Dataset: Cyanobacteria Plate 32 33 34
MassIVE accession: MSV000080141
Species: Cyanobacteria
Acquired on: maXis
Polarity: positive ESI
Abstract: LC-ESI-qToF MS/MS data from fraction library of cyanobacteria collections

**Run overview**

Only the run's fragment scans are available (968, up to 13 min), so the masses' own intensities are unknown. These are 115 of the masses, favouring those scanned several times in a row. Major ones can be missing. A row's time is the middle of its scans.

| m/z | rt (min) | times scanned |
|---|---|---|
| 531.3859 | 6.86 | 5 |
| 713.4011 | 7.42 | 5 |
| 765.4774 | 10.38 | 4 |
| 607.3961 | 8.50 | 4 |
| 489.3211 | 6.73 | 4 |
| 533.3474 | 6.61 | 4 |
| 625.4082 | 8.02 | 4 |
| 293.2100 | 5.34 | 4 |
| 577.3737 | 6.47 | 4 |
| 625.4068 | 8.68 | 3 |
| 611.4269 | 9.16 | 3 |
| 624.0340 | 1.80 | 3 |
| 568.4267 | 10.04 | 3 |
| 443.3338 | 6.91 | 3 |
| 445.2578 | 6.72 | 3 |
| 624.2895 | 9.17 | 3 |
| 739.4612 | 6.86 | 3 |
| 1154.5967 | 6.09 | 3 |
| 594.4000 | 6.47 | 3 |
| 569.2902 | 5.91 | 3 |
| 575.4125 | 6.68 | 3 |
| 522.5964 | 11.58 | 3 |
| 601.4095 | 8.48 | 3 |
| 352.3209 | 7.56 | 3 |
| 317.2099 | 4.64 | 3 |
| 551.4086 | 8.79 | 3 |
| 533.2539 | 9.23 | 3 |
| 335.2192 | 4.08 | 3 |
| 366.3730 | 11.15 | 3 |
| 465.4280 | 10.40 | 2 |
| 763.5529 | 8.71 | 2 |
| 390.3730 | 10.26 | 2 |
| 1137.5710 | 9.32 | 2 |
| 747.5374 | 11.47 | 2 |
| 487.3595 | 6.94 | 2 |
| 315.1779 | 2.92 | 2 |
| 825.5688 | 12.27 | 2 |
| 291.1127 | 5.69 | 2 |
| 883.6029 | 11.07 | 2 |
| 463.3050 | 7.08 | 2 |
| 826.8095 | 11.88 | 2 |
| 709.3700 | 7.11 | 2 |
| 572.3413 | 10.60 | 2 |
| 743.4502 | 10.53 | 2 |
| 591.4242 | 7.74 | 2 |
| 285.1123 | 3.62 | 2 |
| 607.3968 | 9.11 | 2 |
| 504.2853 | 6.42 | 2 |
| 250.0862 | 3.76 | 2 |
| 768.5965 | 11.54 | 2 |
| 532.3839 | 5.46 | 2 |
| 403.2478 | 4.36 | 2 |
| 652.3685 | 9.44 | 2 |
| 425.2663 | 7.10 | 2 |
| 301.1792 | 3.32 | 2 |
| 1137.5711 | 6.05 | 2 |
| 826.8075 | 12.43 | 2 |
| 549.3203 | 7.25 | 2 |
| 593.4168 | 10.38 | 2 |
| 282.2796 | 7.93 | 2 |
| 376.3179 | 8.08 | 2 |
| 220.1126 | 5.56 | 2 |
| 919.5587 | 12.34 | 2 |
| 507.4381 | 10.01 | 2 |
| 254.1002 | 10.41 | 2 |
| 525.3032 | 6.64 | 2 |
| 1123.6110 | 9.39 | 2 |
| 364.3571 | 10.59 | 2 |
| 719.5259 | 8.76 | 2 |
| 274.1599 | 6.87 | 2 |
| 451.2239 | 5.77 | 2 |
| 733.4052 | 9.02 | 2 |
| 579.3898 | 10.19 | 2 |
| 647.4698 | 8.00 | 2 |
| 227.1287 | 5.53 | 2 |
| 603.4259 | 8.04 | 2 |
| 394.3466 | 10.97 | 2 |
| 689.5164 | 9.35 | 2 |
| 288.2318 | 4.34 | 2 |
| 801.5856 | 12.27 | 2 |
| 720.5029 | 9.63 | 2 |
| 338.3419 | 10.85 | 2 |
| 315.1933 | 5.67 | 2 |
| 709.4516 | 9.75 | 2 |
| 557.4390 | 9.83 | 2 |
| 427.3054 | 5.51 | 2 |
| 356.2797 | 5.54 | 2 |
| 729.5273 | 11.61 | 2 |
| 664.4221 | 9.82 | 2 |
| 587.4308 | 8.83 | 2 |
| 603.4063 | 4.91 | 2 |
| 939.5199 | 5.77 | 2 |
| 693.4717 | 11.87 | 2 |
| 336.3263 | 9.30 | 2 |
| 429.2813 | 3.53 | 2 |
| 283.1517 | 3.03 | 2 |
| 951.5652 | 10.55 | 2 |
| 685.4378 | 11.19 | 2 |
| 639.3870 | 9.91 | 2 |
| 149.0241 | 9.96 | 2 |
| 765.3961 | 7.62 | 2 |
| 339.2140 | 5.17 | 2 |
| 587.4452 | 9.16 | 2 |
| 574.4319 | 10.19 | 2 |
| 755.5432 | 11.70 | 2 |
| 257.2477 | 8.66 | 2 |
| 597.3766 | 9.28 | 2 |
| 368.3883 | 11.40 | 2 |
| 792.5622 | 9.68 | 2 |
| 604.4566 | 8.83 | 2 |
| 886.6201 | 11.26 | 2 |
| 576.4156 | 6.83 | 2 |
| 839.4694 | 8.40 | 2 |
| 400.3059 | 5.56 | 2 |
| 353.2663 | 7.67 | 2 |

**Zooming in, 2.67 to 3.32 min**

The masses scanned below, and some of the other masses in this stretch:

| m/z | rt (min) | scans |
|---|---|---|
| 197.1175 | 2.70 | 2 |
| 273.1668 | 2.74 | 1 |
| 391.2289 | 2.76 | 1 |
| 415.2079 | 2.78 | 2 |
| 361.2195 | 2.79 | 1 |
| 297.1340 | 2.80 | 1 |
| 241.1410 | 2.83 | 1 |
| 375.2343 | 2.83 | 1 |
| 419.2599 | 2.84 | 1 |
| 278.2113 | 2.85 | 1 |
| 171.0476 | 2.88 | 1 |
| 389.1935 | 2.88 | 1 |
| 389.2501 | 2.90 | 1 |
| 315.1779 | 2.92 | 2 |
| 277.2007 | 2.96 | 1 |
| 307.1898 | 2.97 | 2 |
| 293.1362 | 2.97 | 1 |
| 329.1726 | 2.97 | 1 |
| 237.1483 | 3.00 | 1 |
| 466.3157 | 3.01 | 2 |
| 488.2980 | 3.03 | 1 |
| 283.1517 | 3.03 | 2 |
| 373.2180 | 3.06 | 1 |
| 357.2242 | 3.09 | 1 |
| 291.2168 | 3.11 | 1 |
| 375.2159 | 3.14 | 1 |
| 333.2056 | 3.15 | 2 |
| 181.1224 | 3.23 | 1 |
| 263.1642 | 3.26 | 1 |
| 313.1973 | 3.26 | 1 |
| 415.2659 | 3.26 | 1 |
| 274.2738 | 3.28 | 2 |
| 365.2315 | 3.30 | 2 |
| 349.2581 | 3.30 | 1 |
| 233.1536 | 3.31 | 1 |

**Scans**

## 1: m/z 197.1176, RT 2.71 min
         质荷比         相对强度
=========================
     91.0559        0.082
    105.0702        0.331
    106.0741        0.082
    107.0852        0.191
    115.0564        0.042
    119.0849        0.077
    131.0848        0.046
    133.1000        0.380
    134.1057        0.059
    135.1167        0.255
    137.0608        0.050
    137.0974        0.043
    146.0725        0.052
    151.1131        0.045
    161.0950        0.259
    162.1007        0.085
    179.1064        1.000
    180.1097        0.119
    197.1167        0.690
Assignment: The ion is C11H17O3+. Confidence 1.00. Likely class: Benzofurans.
Assigned peaks: m/z 197.1167 C11H17O3+ (precursor); m/z 179.1064 C11H15O2+ (loss of H2O); m/z 161.0950 C11H13O+ (loss of 2 H2O); m/z 135.1167 C10H15+ (loss of CH2O3); m/z 133.1000 C10H13+ (loss of CH2O2 + H2O); m/z 131.0848 C10H11+; m/z 119.0849 C9H11+ (loss of C2H6O3); m/z 107.0852 C8H11+ (loss of C3H6O3); m/z 105.0702 C8H9+ (loss of C3H8O3)

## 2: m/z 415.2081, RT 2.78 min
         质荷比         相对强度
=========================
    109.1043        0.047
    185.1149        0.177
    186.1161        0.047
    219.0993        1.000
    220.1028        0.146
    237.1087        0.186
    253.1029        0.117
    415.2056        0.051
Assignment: Ion formula probably C22H32NaO6+. Confidence 0.66.
Assigned peaks: m/z 415.2056 C22H32NaO6+ (precursor); m/z 253.1029 C11H18NaO5+; m/z 237.1087 C11H18NaO4+; m/z 219.0993 C11H16NaO3+; m/z 185.1149 C8H18NaO3+

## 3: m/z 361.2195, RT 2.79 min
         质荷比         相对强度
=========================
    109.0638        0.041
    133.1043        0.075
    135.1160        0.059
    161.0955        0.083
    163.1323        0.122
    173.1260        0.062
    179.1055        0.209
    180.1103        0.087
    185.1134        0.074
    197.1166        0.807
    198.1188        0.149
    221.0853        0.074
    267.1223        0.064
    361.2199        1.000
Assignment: Small ions: 163.1323 C8H19O3+. No formula scored well. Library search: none.

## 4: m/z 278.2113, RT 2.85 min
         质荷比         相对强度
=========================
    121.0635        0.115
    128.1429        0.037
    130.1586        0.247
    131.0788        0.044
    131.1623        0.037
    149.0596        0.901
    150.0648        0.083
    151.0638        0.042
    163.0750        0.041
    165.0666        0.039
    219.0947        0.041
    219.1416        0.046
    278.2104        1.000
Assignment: Tentative formulas, best first: C17H28NO2+, score 0.72. The first would be C17H27NO2 as [M+H]+. Assuming C17H28NO2+: fragments: 163.0750 C10H11O2+, 149.0596 C9H9O2+, 130.1586 C8H20N+, 128.1429 C8H18N+. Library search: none.

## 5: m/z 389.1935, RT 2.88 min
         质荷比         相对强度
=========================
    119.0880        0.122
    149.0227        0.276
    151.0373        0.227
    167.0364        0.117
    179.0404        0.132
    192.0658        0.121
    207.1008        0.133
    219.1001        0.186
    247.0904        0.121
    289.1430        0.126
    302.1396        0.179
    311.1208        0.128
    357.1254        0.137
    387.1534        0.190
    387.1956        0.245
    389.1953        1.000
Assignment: Ion formula probably C20H30NaO6+.

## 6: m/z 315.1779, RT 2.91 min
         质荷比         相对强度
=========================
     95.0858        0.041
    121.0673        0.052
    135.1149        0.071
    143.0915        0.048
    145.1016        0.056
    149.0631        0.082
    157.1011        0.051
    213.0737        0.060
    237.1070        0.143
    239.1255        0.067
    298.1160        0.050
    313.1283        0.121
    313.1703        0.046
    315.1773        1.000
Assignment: Ion formula probably C14H28NaO6+.

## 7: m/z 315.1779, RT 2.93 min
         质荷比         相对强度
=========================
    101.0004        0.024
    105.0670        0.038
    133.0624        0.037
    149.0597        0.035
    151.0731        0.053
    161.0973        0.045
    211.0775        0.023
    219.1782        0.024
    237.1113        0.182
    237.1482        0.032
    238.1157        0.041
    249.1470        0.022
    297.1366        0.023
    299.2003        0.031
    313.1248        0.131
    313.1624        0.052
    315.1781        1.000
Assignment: Ion formula probably C14H28NaO6+. A better scan would help confirm this.

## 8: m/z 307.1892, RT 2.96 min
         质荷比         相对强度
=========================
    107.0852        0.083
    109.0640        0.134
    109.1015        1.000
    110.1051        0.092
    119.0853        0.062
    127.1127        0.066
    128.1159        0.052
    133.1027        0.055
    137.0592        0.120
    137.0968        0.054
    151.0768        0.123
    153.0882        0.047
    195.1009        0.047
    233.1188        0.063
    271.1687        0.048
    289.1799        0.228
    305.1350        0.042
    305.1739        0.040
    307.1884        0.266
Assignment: Ion formula probably C18H27O4+. A better scan would help confirm this. Confidence 0.88.
Assigned peaks: m/z 307.1884 C18H27O4+ (precursor); m/z 289.1799 C18H25O3+ (loss of H2O); m/z 271.1687 C18H23O2+ (loss of 2 H2O); m/z 195.1009 C11H15O3+; m/z 137.0968 C9H13O+; m/z 137.0592 C8H9O2+; m/z 127.1127 C8H15O+; m/z 119.0853 C9H11+; m/z 109.1015 C8H13+; m/z 109.0640 C7H9O+; m/z 107.0852 C8H11+
Ranked candidates for C18H26O4 [M+H]+: CC(=O)C=CC=C(C)C(=O)CC12OC1(C)CC(O)CC2(C)C: 0.11; CC1(C)CCCC(C)(C(=O)CCc2ccoc2)C1CC(=O)O: 0.03; other: 0.86

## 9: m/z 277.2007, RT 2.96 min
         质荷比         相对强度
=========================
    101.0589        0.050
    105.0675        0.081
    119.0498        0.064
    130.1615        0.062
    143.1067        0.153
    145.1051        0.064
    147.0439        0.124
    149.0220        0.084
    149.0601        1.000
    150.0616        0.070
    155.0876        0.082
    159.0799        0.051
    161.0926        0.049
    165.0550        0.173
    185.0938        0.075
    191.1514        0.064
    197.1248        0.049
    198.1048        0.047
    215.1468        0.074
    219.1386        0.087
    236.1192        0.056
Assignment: Tentative formulas, best first: C14H29O5+, score 0.33. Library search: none.

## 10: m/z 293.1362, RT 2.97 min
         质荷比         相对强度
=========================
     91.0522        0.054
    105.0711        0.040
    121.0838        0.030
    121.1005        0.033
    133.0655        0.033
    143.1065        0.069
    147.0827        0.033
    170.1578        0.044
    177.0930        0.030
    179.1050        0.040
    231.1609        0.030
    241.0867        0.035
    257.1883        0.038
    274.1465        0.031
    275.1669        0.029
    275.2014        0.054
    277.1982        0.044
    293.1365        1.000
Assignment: Ion formula probably C14H22NaO5+.

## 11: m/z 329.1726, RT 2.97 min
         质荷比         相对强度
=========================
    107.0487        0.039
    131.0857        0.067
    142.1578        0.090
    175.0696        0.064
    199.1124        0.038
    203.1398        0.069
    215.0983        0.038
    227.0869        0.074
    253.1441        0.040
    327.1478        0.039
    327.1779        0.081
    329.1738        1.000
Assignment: Ion formula probably C18H26NaO4+. A better scan would help confirm this.

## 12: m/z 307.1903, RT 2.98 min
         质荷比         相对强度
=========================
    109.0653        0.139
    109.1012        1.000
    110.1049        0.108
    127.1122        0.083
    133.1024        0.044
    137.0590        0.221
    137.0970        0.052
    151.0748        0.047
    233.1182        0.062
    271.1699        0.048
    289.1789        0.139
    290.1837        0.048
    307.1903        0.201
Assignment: The ion is C18H27O4+. Confidence 0.99.
Assigned peaks: m/z 307.1903 C18H27O4+ (precursor); m/z 289.1789 C18H25O3+ (loss of H2O); m/z 271.1699 C18H23O2+ (loss of 2 H2O); m/z 233.1182 C14H17O3+ (loss of C4H10O); m/z 151.0748 C9H11O2+; m/z 137.0970 C9H13O+; m/z 137.0590 C8H9O2+; m/z 127.1122 C8H15O+; m/z 109.1012 C8H13+; m/z 109.0653 C7H9O+

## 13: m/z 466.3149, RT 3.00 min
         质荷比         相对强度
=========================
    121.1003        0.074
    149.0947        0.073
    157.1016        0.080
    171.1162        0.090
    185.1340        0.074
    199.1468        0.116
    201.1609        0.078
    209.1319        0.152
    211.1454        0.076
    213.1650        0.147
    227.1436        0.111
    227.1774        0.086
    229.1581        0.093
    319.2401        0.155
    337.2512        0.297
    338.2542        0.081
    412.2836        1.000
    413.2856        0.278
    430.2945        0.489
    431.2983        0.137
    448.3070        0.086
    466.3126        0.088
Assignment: C26H43NO6, seen as [M+H]+. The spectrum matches glycocholic acid, CC(CCC(=O)NCC(=O)O)C1CCC2C3C(O)CC4CC(O)CCC4(C)C3CC(O)C12C (MSI level 2). (Steroids and steroid derivatives).
Assigned peaks: m/z 466.3126 C26H44NO6+ (precursor); m/z 448.3070 C26H42NO5+ (loss of H2O); m/z 430.2945 C26H40NO4+ (loss of 2 H2O); m/z 412.2836 C26H38NO3+ (loss of 3 H2O); m/z 337.2512 C24H33O+; m/z 319.2401 C24H31+; m/z 229.1581 C16H21O+; m/z 227.1436 C16H19O+; m/z 213.1650 C16H21+; m/z 209.1319 C16H17+; m/z 199.1468 C15H19+; m/z 171.1162 C13H15+; m/z 157.1016 C12H13+

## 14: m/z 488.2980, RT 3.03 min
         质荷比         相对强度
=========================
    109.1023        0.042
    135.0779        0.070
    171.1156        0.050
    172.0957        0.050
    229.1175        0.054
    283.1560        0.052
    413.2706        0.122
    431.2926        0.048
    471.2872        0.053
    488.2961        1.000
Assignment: Elutes with scan 13, and the two masses fit one molecule, C26H43NO6, as [M+H]+ there and [M+Na]+ here. That would make the ion C26H43NNaO6+.
Assigned peaks: m/z 488.2961 C26H43NNaO6+ (precursor); m/z 413.2706 C26H37O4+; m/z 283.1560 C16H22NNaO2+•; m/z 172.0957 C8H14NO3+; m/z 171.1156 C13H15+; m/z 135.0779 C7H12NaO+
Ranked candidates for C26H43NO6 [M+Na]+: glycocholic acid, CC(CCC(=O)NCC(=O)O)C1CCC2C3C(O)CC4CC(O)CCC4(C)C3CC(O)C12C: 0.21; CC(CCC(=O)NCC(=O)O)C1CCC2C3CC(O)C4CC(O)CCC4(C)C3CC(O)C12C: 0.04; CC(CCC(=O)O)C1CCC2C3C(O)CC4CC(OC(=O)CN)CCC4(C)C3CC(O)C12C: 0.03; other: 0.72

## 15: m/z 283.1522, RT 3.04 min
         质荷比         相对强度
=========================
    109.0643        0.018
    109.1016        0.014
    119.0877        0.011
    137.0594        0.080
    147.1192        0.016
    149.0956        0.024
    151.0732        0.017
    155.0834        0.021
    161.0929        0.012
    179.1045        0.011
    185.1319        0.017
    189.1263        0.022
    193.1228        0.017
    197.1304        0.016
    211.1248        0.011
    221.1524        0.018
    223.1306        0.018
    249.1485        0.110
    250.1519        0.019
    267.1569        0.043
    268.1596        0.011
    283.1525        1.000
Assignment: Ion formula probably C13H24NaO5+. Confidence 0.64.
Assigned peaks: m/z 283.1525 C13H24NaO5+ (precursor); m/z 223.1306 C11H20NaO3+ (loss of C2H4O2); m/z 221.1524 C12H22NaO2+ (loss of CH2O3); m/z 193.1228 C12H17O2+; m/z 189.1263 C13H17O+; m/z 179.1045 C9H16NaO2+; m/z 161.0929 C9H14NaO+; m/z 151.0732 C7H12NaO2+; m/z 149.0956 C10H13O+; m/z 137.0594 C8H9O2+; m/z 109.1016 C8H13+; m/z 109.0643 C7H9O+

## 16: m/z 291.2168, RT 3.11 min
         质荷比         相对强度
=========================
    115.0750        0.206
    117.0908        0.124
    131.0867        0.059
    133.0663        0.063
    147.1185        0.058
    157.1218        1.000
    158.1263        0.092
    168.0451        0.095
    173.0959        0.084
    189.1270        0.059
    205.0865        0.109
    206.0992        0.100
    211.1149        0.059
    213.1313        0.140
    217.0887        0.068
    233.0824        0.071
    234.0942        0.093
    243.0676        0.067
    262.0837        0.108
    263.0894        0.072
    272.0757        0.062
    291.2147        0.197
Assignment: C15H31O5+; most likely C15H30O5 as [M+H]+. No structure assigned. Confidence 0.81.
Assigned peaks: m/z 291.2147 C15H31O5+ (precursor); m/z 189.1270 C13H17O+; m/z 157.1218 C9H17O2+; m/z 117.0908 C6H13O2+; m/z 115.0750 C6H11O2+
Ranked candidates for C15H30O5 [M+H]+: 2-[2-(2-ethoxyethoxy)ethoxy]ethyl heptanoate, CCCCCCC(=O)OCCOCCOCCOCC: 0.14; C=CCOCC(C)OCC(C)OCC(C)OCC(C)O: 0.05; ethyl 7-[2-(2-ethoxyethoxy)ethoxy]heptanoate, CCOCCOCCOCCCCCCC(=O)OCC: 0.03; other: 0.78

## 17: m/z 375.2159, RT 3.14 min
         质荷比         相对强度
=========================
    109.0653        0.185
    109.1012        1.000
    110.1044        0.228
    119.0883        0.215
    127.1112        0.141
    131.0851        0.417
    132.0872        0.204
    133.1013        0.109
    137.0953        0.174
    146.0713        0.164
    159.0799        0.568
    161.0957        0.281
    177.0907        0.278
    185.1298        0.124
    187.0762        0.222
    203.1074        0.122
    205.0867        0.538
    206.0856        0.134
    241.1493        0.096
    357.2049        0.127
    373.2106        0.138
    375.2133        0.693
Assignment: Neutral losses: H2O to 357.2049. Small ions: 133.1013 C10H13+, 131.0851 C10H11+, 109.1012 C8H13+, 109.0653 C7H9O+. No formula scored well. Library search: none.

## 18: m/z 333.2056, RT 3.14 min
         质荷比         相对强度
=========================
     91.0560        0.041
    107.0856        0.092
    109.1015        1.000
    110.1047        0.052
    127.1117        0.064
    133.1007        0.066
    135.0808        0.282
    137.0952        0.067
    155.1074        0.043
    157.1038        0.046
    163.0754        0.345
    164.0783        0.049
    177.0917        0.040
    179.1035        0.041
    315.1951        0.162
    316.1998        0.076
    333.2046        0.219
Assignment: The ion is C20H29O4+. Confidence 1.00.
Assigned peaks: m/z 333.2046 C20H29O4+ (precursor); m/z 315.1951 C20H27O3+ (loss of H2O); m/z 177.0917 C11H13O2+; m/z 163.0754 C10H11O2+; m/z 155.1074 C9H15O2+; m/z 137.0952 C9H13O+; m/z 135.0808 C9H11O+; m/z 133.1007 C10H13+; m/z 127.1117 C8H15O+; m/z 109.1015 C8H13+; m/z 107.0856 C8H11+

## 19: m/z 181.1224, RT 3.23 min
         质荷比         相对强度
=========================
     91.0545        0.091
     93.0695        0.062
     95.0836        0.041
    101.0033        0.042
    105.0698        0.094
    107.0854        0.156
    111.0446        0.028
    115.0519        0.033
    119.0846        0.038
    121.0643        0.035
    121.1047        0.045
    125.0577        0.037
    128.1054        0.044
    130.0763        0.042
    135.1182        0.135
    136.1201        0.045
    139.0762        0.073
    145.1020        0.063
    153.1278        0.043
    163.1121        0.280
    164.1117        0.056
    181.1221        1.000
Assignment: Likely Dihydroactinidiolide, CC1(C)CCCC2(C)OC(=O)C=C12 (C11H16O2, [M+H]+). Confidence 0.80. Likely class: Benzofurans.
Assigned peaks: m/z 181.1221 C11H17O2+ (precursor); m/z 163.1121 C11H15O+ (loss of H2O); m/z 153.1278 C10H17O+ (loss of CO); m/z 145.1020 C11H13+ (loss of 2 H2O); m/z 139.0762 C8H11O2+ (loss of C3H6); m/z 121.0643 C8H9O+ (loss of C3H8O); m/z 119.0846 C9H11+ (loss of C2H6O2); m/z 111.0446 C6H7O2+ (loss of C5H10); m/z 107.0854 C8H11+ (loss of C3H6O2); m/z 105.0698 C8H9+ (loss of C3H8O2); m/z 93.0695 C7H9+ (loss of C4H8O2); m/z 91.0545 C7H7+ (loss of C4H10O2)
Ranked candidates for C11H16O2 [M+H]+: Dihydroactinidiolide, CC1(C)CCCC2(C)OC(=O)C=C12: 0.80; other: 0.20

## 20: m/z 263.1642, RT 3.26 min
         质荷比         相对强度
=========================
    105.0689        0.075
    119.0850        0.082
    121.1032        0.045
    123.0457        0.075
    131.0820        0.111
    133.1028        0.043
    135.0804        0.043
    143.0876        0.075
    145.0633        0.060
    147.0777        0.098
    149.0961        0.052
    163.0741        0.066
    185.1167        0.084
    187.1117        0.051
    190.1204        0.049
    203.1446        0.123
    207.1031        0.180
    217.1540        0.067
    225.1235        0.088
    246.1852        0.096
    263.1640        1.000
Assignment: The ion is C16H23O3+. A better scan would help confirm this.

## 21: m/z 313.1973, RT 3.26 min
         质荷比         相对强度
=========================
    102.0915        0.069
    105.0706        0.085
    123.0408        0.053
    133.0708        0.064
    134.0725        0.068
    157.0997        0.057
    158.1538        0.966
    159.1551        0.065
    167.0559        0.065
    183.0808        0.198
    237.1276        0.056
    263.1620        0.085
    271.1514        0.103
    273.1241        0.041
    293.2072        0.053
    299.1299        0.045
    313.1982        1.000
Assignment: Neutral losses: C3H6 to 271.1514. Small ions: 105.0706 C8H9+. Tentative formulas, best first: C12H29N2O7+, score 0.09. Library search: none.

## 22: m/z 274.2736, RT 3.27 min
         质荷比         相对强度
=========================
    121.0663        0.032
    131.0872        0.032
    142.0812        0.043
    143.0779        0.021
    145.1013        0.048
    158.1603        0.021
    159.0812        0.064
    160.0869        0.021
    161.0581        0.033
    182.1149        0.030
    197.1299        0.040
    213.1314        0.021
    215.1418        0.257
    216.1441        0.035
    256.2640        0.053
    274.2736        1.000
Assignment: The ion is C16H36NO2+. A better scan would help confirm this.

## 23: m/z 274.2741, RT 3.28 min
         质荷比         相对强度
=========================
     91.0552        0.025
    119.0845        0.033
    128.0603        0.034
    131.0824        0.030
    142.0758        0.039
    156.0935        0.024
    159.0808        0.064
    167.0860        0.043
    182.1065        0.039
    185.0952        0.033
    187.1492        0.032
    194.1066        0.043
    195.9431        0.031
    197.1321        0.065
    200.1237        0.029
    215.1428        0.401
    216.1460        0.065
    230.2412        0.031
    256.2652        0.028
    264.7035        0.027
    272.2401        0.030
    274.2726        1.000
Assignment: The ion is C16H36NO2+. A better scan would help confirm this.

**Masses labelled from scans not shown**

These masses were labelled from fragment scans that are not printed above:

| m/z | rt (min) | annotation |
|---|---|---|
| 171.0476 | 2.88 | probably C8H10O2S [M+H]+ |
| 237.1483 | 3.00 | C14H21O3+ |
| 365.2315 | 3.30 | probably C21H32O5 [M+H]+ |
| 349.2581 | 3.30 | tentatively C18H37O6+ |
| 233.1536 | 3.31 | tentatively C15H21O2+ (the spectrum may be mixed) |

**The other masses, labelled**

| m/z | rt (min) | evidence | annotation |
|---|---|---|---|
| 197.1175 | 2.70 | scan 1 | C11H17O3+ |
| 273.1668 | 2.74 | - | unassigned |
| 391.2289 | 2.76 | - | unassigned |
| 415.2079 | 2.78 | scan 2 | tentatively C22H32NaO6+ |
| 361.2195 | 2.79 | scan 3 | unassigned |
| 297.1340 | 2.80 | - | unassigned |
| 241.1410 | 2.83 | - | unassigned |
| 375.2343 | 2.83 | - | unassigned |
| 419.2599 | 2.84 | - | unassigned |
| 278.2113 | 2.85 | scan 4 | unassigned |
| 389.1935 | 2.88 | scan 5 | tentatively C20H30NaO6+ |
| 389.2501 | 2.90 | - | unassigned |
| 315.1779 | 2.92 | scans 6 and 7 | tentatively C14H28NaO6+ |
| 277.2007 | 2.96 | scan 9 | unassigned |
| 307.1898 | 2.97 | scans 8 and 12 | tentatively C18H27O4+ |
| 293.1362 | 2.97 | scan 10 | tentatively C14H22NaO5+ |
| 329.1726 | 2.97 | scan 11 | tentatively C18H26NaO4+ |
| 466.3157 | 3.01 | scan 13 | putatively glycocholic acid, C26H43NO6 [M+H]+ |
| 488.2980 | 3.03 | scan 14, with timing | probably [M+Na]+ of the molecule that gives 466.3157 (putatively glycocholic acid) |
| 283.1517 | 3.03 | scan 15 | tentatively C13H24NaO5+ |
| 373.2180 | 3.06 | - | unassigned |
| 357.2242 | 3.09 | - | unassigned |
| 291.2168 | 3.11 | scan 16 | probably C15H30O5 [M+H]+ |
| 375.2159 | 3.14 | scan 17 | unassigned |
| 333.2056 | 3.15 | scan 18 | C20H29O4+ |
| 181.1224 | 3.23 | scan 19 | likely Dihydroactinidiolide, C11H16O2 [M+H]+ |
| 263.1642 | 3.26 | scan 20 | probably C16H23O3+ |
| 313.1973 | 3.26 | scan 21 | unassigned |
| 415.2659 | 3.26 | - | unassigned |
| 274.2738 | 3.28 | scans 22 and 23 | probably C16H36NO2+ |

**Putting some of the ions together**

- At 3.01 min, 2 masses probably come from one molecule, putatively glycocholic acid (C26H43NO6): 466.3157 [M+H]+ and 488.2980 [M+Na]+.